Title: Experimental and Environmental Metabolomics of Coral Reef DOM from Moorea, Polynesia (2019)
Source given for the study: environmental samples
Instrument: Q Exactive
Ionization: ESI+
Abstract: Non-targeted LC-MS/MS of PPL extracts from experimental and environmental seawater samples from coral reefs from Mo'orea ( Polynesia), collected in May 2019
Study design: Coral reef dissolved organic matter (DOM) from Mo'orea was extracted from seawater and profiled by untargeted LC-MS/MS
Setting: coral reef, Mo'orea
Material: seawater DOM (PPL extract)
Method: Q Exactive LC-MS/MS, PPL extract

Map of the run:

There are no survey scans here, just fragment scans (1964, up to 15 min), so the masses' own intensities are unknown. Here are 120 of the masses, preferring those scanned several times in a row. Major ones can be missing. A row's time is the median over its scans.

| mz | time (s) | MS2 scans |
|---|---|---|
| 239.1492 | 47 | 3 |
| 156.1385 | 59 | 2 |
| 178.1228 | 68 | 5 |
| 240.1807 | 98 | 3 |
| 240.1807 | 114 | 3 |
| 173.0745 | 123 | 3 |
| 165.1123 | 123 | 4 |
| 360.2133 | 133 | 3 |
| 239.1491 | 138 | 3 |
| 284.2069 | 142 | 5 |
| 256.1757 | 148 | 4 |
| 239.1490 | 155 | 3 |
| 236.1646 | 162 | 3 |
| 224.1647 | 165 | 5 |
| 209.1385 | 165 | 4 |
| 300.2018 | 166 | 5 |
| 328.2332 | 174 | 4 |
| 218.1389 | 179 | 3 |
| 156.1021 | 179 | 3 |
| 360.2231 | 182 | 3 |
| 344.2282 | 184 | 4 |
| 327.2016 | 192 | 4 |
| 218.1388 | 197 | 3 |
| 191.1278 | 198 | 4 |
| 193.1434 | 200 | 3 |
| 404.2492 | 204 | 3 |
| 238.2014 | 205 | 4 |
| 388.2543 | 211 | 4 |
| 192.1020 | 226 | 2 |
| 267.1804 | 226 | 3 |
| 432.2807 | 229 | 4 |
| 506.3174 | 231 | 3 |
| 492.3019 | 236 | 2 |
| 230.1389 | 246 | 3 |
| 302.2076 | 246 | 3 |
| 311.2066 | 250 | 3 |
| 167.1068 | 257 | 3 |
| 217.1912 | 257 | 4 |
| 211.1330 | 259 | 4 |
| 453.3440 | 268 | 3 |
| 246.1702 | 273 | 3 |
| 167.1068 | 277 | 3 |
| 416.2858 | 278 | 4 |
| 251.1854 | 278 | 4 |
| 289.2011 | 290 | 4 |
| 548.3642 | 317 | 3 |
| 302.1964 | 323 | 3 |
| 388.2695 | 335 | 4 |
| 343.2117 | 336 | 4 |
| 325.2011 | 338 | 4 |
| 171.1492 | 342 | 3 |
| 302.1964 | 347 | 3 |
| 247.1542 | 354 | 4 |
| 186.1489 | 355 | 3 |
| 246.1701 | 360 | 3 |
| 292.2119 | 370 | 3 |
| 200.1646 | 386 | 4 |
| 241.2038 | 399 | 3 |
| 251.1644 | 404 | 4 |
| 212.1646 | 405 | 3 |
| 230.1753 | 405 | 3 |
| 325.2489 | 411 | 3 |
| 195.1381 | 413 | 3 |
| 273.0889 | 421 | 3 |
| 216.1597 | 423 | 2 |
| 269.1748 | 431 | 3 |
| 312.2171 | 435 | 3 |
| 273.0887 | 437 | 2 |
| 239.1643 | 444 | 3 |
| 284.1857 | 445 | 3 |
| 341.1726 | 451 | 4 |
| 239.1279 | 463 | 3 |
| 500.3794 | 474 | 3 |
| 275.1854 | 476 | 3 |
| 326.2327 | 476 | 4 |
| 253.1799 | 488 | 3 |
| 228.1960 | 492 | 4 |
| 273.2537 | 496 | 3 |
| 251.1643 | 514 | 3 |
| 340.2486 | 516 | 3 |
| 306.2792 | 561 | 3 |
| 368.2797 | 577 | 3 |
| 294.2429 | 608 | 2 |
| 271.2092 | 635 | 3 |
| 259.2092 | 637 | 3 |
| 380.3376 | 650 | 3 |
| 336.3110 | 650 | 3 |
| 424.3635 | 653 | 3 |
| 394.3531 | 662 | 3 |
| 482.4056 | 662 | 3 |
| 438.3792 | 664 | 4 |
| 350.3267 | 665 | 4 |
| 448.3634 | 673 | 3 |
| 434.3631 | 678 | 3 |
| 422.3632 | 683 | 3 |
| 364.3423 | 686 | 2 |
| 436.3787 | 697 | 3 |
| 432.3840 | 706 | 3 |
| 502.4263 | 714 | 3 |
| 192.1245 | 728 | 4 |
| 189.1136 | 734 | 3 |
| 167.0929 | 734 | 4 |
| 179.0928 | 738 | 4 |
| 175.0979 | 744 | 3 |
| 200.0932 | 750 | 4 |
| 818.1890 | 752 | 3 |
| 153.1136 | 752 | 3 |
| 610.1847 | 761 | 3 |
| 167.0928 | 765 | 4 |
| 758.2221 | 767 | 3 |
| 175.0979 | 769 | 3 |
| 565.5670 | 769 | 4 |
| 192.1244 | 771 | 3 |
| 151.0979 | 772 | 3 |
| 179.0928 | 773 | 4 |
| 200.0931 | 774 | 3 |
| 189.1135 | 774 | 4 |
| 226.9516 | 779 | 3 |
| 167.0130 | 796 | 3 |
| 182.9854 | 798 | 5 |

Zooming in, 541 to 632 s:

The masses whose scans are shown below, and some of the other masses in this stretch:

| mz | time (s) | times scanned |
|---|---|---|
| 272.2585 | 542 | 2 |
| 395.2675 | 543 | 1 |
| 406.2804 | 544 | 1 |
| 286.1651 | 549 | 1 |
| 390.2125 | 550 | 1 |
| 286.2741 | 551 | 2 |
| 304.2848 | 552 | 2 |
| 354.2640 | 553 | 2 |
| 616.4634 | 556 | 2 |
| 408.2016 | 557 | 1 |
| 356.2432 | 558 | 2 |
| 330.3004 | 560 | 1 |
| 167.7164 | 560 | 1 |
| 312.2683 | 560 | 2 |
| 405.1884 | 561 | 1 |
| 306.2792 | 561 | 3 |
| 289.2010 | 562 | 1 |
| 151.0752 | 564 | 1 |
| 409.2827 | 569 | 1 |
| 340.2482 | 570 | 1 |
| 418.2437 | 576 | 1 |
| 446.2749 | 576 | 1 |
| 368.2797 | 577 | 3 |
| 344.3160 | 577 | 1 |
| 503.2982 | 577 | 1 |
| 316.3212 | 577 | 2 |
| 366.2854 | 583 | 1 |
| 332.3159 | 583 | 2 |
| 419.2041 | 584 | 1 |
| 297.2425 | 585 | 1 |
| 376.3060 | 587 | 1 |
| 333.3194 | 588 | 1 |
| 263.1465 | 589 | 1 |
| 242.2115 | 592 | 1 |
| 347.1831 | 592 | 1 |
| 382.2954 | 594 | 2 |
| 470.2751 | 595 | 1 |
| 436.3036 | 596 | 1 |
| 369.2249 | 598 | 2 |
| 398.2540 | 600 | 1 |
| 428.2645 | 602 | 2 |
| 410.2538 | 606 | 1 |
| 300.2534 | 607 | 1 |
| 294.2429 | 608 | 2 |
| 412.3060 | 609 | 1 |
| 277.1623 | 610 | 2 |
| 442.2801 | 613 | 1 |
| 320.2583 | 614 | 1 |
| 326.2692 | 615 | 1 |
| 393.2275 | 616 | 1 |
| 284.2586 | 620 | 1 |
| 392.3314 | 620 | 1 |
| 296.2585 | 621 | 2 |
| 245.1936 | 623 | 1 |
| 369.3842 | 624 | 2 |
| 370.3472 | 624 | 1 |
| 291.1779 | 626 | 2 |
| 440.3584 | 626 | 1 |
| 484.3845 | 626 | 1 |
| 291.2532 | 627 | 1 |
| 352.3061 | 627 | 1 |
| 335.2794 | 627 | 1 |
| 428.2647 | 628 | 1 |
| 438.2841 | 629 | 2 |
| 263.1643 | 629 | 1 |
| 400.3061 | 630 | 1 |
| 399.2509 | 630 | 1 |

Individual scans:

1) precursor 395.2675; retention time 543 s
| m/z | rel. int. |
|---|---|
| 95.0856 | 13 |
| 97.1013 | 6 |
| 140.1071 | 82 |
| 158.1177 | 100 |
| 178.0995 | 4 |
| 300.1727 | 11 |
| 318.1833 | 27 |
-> Low-mass fragments fit 158.1177 C8H16NO2+, 140.1071 C8H14NO+, 97.1013 C7H13+, 95.0856 C7H11+.

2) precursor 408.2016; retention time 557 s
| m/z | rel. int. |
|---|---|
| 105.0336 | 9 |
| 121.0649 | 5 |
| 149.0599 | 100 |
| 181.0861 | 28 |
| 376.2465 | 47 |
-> Best ion formula, uncertain: C21H30NO7+.
Assigned peaks: 181.0861 C10H13O3+ | 149.0599 C9H9O2+ | 121.0649 C8H9O+ | 105.0336 C7H5O+

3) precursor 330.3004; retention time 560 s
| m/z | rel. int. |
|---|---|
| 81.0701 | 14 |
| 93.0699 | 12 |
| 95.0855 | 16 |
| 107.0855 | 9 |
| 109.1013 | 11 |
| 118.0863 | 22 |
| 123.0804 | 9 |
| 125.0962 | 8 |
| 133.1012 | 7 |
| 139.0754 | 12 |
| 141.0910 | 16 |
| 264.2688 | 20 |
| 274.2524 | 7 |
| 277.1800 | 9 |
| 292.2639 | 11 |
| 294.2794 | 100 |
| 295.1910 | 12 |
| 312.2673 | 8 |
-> The ion is C19H40NO3+.
Assigned peaks: 294.2794 C19H36NO+ loss of 2 H2O | 264.2688 C18H34N+ | 141.0910 C8H13O2+ | 139.0754 C8H11O2+ | 133.1012 C10H13+ | 125.0962 C8H13O+ | 123.0804 C8H11O+ | 118.0863 C5H12NO2+ | 109.1013 C8H13+ | 107.0855 C8H11+ | 95.0855 C7H11+ | 93.0699 C7H9+ | 81.0701 C6H9+

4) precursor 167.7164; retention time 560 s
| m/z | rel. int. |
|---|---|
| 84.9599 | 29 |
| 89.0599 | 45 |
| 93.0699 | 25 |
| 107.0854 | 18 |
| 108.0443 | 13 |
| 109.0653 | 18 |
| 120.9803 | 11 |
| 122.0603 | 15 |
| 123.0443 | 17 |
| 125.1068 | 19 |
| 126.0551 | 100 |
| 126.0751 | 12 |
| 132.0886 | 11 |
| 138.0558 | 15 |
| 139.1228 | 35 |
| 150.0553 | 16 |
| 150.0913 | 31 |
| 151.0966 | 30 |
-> Unknown.

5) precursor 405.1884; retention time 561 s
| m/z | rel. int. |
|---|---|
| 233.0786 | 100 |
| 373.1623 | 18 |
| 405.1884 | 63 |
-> The ion is C20H30NaO7+.
Assigned peaks: 405.1884 C20H30NaO7+ (precursor) | 373.1623 C19H26NaO6+ loss of CH4O | 233.0786 C11H14NaO4+

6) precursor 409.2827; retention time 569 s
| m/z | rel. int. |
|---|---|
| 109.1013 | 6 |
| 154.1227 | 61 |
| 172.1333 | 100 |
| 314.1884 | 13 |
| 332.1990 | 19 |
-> Low-mass fragments fit 172.1333 C9H18NO2+, 154.1227 C9H16NO+, 109.1013 C8H13+.

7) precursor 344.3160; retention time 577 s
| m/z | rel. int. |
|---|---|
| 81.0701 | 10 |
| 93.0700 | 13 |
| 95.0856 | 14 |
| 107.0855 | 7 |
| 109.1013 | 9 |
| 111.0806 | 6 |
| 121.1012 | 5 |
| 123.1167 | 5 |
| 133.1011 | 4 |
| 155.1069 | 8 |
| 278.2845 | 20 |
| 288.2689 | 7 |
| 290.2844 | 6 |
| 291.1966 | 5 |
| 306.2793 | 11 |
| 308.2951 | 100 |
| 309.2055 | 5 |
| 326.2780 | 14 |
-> Likely formula C20H41NO3 ([M+H]+, ion C20H42NO3+).
Assigned peaks: 308.2951 C20H38NO+ loss of 2 H2O | 290.2844 C20H36N+ loss of 3 H2O | 278.2845 C19H36N+ | 155.1069 C9H15O2+ | 133.1011 C10H13+ | 123.1167 C9H15+ | 121.1012 C9H13+ | 111.0806 C7H11O+ | 109.1013 C8H13+ | 107.0855 C8H11+ | 95.0856 C7H11+ | 93.0700 C7H9+ | 81.0701 C6H9+

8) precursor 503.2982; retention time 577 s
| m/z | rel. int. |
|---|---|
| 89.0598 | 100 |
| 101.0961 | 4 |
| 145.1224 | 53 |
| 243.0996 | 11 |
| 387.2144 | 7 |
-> Low-mass fragments fit 145.1224 C8H17O2+, 89.0598 C4H9O2+. Possible markers: 89.0598 (polyethylene glycol unit).

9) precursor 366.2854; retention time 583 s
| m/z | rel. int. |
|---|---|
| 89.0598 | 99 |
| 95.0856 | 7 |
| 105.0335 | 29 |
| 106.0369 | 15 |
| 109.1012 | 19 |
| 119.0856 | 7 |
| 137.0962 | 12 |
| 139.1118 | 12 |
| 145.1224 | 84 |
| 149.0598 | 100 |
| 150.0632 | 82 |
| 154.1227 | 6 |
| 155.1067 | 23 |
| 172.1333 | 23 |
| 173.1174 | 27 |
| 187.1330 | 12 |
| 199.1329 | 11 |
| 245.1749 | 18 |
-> The ion is C18H40NO6+.
Assigned peaks: 199.1329 C11H19O3+ | 187.1330 C10H19O3+ | 173.1174 C9H17O3+ | 172.1333 C9H18NO2+ | 155.1067 C9H15O2+ | 154.1227 C9H16NO+ | 149.0598 C9H9O2+ | 145.1224 C8H17O2+ | 139.1118 C9H15O+ | 137.0962 C9H13O+ | 119.0856 C9H11+ | 109.1012 C8H13+ | 105.0335 C7H5O+ | 95.0856 C7H11+ | 89.0598 C4H9O2+

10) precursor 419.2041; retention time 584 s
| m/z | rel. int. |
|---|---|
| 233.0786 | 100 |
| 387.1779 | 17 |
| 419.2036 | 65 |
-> Likely formula C21H32O7 ([M+Na]+, ion C21H32NaO7+).
Assigned peaks: 419.2036 C21H32NaO7+ (precursor) | 387.1779 C20H28NaO6+ loss of CH4O | 233.0786 C11H14NaO4+

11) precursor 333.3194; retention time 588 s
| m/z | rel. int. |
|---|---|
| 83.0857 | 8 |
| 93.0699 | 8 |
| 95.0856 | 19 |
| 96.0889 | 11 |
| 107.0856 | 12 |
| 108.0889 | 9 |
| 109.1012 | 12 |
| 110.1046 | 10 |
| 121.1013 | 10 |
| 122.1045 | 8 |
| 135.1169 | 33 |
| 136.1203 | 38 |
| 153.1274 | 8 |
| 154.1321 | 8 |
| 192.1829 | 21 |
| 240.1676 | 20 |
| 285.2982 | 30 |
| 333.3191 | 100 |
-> Low-mass fragments fit 121.1013 C9H13+, 109.1012 C8H13+, 107.0856 C8H11+, 95.0856 C7H11+, 93.0699 C7H9+, 83.0857 C6H11+.

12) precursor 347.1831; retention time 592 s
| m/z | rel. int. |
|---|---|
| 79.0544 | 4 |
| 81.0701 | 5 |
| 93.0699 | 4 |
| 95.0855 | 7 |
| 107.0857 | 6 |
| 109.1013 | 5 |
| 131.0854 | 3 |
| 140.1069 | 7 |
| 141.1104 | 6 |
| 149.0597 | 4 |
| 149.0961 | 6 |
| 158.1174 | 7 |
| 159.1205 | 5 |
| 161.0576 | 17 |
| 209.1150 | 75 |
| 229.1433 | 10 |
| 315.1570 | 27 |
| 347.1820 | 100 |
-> The ion is C18H28NaO5+. This ion alone may not settle the call.
Assigned peaks: 347.1820 C18H28NaO5+ (precursor) | 315.1570 C17H24NaO4+ loss of CH4O | 229.1433 C12H21O4+ | 209.1150 C10H18NaO3+ | 161.0576 C8H10NaO2+ | 149.0961 C10H13O+ | 149.0597 C9H9O2+ | 131.0854 C10H11+ | 109.1013 C8H13+ | 107.0857 C8H11+ | 95.0855 C7H11+ | 93.0699 C7H9+ | 81.0701 C6H9+ | 79.0544 C6H7+

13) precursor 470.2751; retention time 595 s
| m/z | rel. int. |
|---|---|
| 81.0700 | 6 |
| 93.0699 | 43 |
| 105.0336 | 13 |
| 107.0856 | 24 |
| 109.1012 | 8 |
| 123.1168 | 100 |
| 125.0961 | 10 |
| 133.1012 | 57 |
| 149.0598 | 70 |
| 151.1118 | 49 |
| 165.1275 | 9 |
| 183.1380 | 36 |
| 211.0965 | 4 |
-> Likely formula C24H36O8 ([M+NH4]+, ion C24H40NO8+).
Assigned peaks: 211.0965 C11H15O4+ | 183.1380 C11H19O2+ | 165.1275 C11H17O+ | 151.1118 C10H15O+ | 149.0598 C9H9O2+ | 133.1012 C10H13+ | 125.0961 C8H13O+ | 123.1168 C9H15+ | 109.1012 C8H13+ | 107.0856 C8H11+ | 105.0336 C7H5O+ | 93.0699 C7H9+ | 81.0700 C6H9+

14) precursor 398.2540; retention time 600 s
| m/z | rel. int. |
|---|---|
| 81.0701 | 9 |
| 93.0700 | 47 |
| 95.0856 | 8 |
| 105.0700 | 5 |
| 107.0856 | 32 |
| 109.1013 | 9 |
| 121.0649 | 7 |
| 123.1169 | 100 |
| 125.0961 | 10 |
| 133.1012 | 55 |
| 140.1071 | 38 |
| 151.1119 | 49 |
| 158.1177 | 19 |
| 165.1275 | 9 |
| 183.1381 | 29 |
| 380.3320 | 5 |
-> The ion is C21H36NO6+.
Assigned peaks: 183.1381 C11H19O2+ | 165.1275 C11H17O+ | 158.1177 C8H16NO2+ | 151.1119 C10H15O+ | 133.1012 C10H13+ | 125.0961 C8H13O+ | 123.1169 C9H15+ | 121.0649 C8H9O+ | 109.1013 C8H13+ | 107.0856 C8H11+ | 105.0700 C8H9+ | 95.0856 C7H11+ | 93.0700 C7H9+ | 81.0701 C6H9+

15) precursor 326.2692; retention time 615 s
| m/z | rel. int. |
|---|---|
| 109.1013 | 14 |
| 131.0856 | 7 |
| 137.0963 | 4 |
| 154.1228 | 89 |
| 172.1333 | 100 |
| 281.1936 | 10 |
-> Likely formula C19H35NO3 ([M+H]+, ion C19H36NO3+). Class: Carboxylic acids and derivatives.
Ranked candidates for C19H35NO3 [M+H]+: 0.37 2-[1-[(decanoylamino)methyl]cyclohexyl]acetic acid, CCCCCCCCCC(=O)NCC1(CC(=O)O)CCCCC1 | 0.63 none of these
Assigned peaks: 172.1333 C9H18NO2+ | 154.1228 C9H16NO+ | 137.0963 C9H13O+ | 131.0856 C10H11+ | 109.1013 C8H13+

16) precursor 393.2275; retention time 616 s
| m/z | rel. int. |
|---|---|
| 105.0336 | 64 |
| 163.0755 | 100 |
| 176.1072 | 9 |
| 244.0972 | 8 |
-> Best ion formula, uncertain: C22H33O6+.
Assigned peaks: 163.0755 C10H11O2+ | 105.0336 C7H5O+

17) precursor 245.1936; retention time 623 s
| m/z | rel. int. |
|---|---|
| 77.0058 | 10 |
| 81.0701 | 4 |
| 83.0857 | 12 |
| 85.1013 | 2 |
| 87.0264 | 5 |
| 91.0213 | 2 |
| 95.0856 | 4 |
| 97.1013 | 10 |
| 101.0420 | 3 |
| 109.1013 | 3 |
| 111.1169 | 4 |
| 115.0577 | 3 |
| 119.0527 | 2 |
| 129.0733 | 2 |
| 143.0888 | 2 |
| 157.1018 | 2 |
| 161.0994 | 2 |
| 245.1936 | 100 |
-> Likely formula C14H28OS ([M+H]+, ion C14H29OS+).
Assigned peaks: 245.1936 C14H29OS+ (precursor) | 161.0994 C8H17OS+ loss of C6H12 | 143.0888 C8H15S+ | 129.0733 C7H13S+ | 119.0527 C5H11OS+ | 115.0577 C6H11S+ | 111.1169 C8H15+ | 109.1013 C8H13+ | 101.0420 C5H9S+ | 97.1013 C7H13+ | 95.0856 C7H11+ | 91.0213 C3H7OS+ | 87.0264 C4H7S+ | 85.1013 C6H13+ | 83.0857 C6H11+ | 81.0701 C6H9+ | 77.0058 C2H5OS+

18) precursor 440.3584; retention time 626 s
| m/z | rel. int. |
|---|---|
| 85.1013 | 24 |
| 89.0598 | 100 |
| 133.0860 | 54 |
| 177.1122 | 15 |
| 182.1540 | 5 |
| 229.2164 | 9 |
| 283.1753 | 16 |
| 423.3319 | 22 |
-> Likely formula C22H46O7 ([M+NH4]+, ion C22H50NO7+).
Ranked candidates for C22H46O7 [M+NH4]+: 0.45 CCCCCCCCCCOCCOCCOCCOCCOCCOCCO | 0.06 CC(C)CCCCCCCOCCOCCOCCOCCOCCOCCO | 0.49 none of these
Assigned peaks: 423.3319 C22H47O7+ loss of NH3 | 283.1753 C12H27O7+ | 229.2164 C14H29O2+ | 182.1540 C11H20NO+ | 177.1122 C8H17O4+ | 133.0860 C6H13O3+ | 89.0598 C4H9O2+ | 85.1013 C6H13+

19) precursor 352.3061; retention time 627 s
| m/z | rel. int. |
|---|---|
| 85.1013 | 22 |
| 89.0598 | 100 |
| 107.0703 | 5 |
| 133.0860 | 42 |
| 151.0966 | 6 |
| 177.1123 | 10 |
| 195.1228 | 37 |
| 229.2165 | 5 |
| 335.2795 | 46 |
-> Likely formula C18H38O5 ([M+NH4]+, ion C18H42NO5+).
Ranked candidates for C18H38O5 [M+NH4]+: 0.37 2-[2-[2-(2-decoxyethoxy)ethoxy]ethoxy]ethanol, CCCCCCCCCCOCCOCCOCCOCCO | 0.05 2-[2-[2-[2-(8-methylnonoxy)ethoxy]ethoxy]ethoxy]ethanol, CC(C)CCCCCCCOCCOCCOCCOCCO | 0.58 none of these
Assigned peaks: 335.2795 C18H39O5+ loss of NH3 | 195.1228 C8H19O5+ | 151.0966 C6H15O4+ | 107.0703 C4H11O3+ | 85.1013 C6H13+

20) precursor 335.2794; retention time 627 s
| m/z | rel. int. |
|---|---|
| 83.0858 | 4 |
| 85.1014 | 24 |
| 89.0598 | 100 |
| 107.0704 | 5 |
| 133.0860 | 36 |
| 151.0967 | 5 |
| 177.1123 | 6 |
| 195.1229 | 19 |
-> Appears at about the same time as scan 19, and together they fit one molecule, C18H38O5, as [M+NH4]+ there and [M+H]+ here. So this ion is probably C18H39O5+.
Assigned peaks: 195.1229 C8H19O5+ | 151.0967 C6H15O4+ | 107.0704 C4H11O3+ | 83.0858 C6H11+

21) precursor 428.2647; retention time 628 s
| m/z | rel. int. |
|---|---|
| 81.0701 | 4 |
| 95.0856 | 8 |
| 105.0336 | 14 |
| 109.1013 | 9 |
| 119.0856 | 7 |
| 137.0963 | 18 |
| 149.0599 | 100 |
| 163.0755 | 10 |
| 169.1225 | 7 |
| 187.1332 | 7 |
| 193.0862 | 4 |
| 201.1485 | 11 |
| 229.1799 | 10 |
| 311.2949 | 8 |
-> Likely formula C22H34O7 ([M+NH4]+, ion C22H38NO7+). Class: Benzene and substituted derivatives.
Assigned peaks: 229.1799 C13H25O3+ | 201.1485 C11H21O3+ | 193.0862 C11H13O3+ | 187.1332 C10H19O3+ | 169.1225 C10H17O2+ | 163.0755 C10H11O2+ | 149.0599 C9H9O2+ | 137.0963 C9H13O+ | 119.0856 C9H11+ | 109.1013 C8H13+ | 105.0336 C7H5O+ | 95.0856 C7H11+ | 81.0701 C6H9+

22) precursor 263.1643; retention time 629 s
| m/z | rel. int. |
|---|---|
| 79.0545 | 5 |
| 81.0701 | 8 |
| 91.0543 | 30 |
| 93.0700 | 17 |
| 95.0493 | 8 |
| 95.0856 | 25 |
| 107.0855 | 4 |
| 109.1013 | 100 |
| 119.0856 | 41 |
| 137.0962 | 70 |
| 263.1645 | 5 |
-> The ion is C16H23O3+.
Assigned peaks: 263.1645 C16H23O3+ (precursor) | 137.0962 C9H13O+ | 119.0856 C9H11+ | 109.1013 C8H13+ | 107.0855 C8H11+ | 95.0856 C7H11+ | 95.0493 C6H7O+ | 93.0700 C7H9+ | 91.0543 C7H7+ | 81.0701 C6H9+ | 79.0545 C6H7+

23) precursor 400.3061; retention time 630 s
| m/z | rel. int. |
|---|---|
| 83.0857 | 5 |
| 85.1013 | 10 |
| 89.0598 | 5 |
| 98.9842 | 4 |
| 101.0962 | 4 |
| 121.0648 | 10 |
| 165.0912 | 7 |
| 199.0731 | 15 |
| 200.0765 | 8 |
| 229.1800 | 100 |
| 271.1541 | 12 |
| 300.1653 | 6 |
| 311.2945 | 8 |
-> Likely formula C22H38O5 ([M+NH4]+, ion C22H42NO5+).
Ranked candidates for C22H38O5 [M+NH4]+: 0.11 Triton X-45(n=4), CC(C)(C)CC(C)(C)c1ccc(OCCOCCOCCOCCO)cc1 | 0.89 none of these
Assigned peaks: 311.2945 C20H39O2+ loss of C2H3NO3 | 271.1541 C14H23O5+ | 229.1800 C13H25O3+ | 165.0912 C10H13O2+ | 121.0648 C8H9O+ | 101.0962 C6H13O+ | 85.1013 C6H13+ | 83.0857 C6H11+

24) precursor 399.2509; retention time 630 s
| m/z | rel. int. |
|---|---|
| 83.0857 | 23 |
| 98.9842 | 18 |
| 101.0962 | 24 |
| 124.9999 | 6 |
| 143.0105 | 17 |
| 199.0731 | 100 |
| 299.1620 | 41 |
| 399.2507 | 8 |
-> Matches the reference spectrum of Tri(butoxyethyl)phosphate. Formula C18H39O7P, ion [M+H]+, structure O(CCOCCCC)P(=O)(OCCOCCCC)OCCOCCCC.
Assigned peaks: 399.2507 C18H40O7P+ (precursor) | 299.1620 C12H28O6P+ | 199.0731 C6H16O5P+ | 143.0105 C2H8O5P+ | 124.9999 C2H6O4P+ | 101.0962 C6H13O+ | 98.9842 H4O4P+ | 83.0857 C6H11+

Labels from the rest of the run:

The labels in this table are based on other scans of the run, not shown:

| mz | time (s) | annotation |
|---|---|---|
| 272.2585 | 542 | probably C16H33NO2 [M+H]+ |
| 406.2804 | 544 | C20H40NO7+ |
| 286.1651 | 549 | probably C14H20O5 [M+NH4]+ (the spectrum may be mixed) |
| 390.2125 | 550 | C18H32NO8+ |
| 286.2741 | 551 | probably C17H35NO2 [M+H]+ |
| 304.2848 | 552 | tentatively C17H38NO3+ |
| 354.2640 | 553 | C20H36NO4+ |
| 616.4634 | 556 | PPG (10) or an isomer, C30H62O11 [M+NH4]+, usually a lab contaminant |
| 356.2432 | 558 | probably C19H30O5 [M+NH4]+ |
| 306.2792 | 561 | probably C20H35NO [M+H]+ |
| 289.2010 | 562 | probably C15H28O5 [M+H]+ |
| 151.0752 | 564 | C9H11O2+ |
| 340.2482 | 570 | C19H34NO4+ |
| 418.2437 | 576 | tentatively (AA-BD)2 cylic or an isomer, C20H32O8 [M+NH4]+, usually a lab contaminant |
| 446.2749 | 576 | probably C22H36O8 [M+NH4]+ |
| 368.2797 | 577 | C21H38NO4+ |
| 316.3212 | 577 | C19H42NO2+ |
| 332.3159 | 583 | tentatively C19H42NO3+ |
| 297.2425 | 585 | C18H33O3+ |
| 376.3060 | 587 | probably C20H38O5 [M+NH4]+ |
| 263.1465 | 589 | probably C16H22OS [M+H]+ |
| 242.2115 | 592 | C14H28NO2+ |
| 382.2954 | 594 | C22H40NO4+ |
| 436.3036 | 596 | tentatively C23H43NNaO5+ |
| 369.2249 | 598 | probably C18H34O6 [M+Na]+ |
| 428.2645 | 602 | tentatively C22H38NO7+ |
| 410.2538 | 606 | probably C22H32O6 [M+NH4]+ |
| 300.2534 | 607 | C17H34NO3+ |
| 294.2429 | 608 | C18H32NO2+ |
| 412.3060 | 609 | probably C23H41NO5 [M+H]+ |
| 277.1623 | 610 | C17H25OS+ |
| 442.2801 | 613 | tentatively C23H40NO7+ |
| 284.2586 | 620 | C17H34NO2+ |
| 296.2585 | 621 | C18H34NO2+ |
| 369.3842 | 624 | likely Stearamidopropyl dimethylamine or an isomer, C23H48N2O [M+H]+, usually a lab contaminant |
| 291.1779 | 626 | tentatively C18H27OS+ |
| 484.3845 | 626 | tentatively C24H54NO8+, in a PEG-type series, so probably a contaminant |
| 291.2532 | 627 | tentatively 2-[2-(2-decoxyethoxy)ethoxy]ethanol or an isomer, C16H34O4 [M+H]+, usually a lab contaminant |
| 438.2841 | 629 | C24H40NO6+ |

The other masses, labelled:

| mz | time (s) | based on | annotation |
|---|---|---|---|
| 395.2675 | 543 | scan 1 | unknown |
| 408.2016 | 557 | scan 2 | tentatively C21H30NO7+ |
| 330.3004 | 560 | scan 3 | C19H40NO3+ |
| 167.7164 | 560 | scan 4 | unknown |
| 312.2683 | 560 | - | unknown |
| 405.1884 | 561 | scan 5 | C20H30NaO7+ |
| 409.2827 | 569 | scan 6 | unknown |
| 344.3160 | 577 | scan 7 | probably C20H41NO3 [M+H]+ |
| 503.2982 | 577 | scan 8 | unknown |
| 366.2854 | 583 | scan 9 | C18H40NO6+ |
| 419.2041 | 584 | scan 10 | probably C21H32O7 [M+Na]+ |
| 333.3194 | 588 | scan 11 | unknown |
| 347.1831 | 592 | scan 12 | probably C18H28NaO5+ |
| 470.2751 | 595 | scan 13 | probably C24H36O8 [M+NH4]+ |
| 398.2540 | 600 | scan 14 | C21H36NO6+ |
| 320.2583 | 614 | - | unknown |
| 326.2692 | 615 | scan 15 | probably C19H35NO3 [M+H]+ |
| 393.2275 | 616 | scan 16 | tentatively C22H33O6+ |
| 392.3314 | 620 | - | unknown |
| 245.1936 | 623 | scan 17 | probably C14H28OS [M+H]+ |
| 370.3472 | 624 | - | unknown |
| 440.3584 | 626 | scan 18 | probably C22H46O7 [M+NH4]+, in a PEG-type series, so probably a contaminant |
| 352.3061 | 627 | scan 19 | probably C18H38O5 [M+NH4]+, in a PEG-type series, so probably a contaminant |
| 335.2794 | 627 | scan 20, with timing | probably [M+H]+ of the molecule that gives 352.3061 (C18H38O5), in a PEG-type series, so probably a contaminant |
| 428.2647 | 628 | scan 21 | probably C22H34O7 [M+NH4]+ |
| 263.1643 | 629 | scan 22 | C16H23O3+ |
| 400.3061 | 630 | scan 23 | probably C22H38O5 [M+NH4]+ |
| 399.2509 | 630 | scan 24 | putatively Tri(butoxyethyl)phosphate, C18H39O7P [M+H]+, usually a lab contaminant |

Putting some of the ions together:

- At 627 s, 2 masses probably come from one molecule, C18H38O5, in a PEG-type series, so probably a contaminant: 352.3061 [M+NH4]+ and 335.2794 [M+H]+.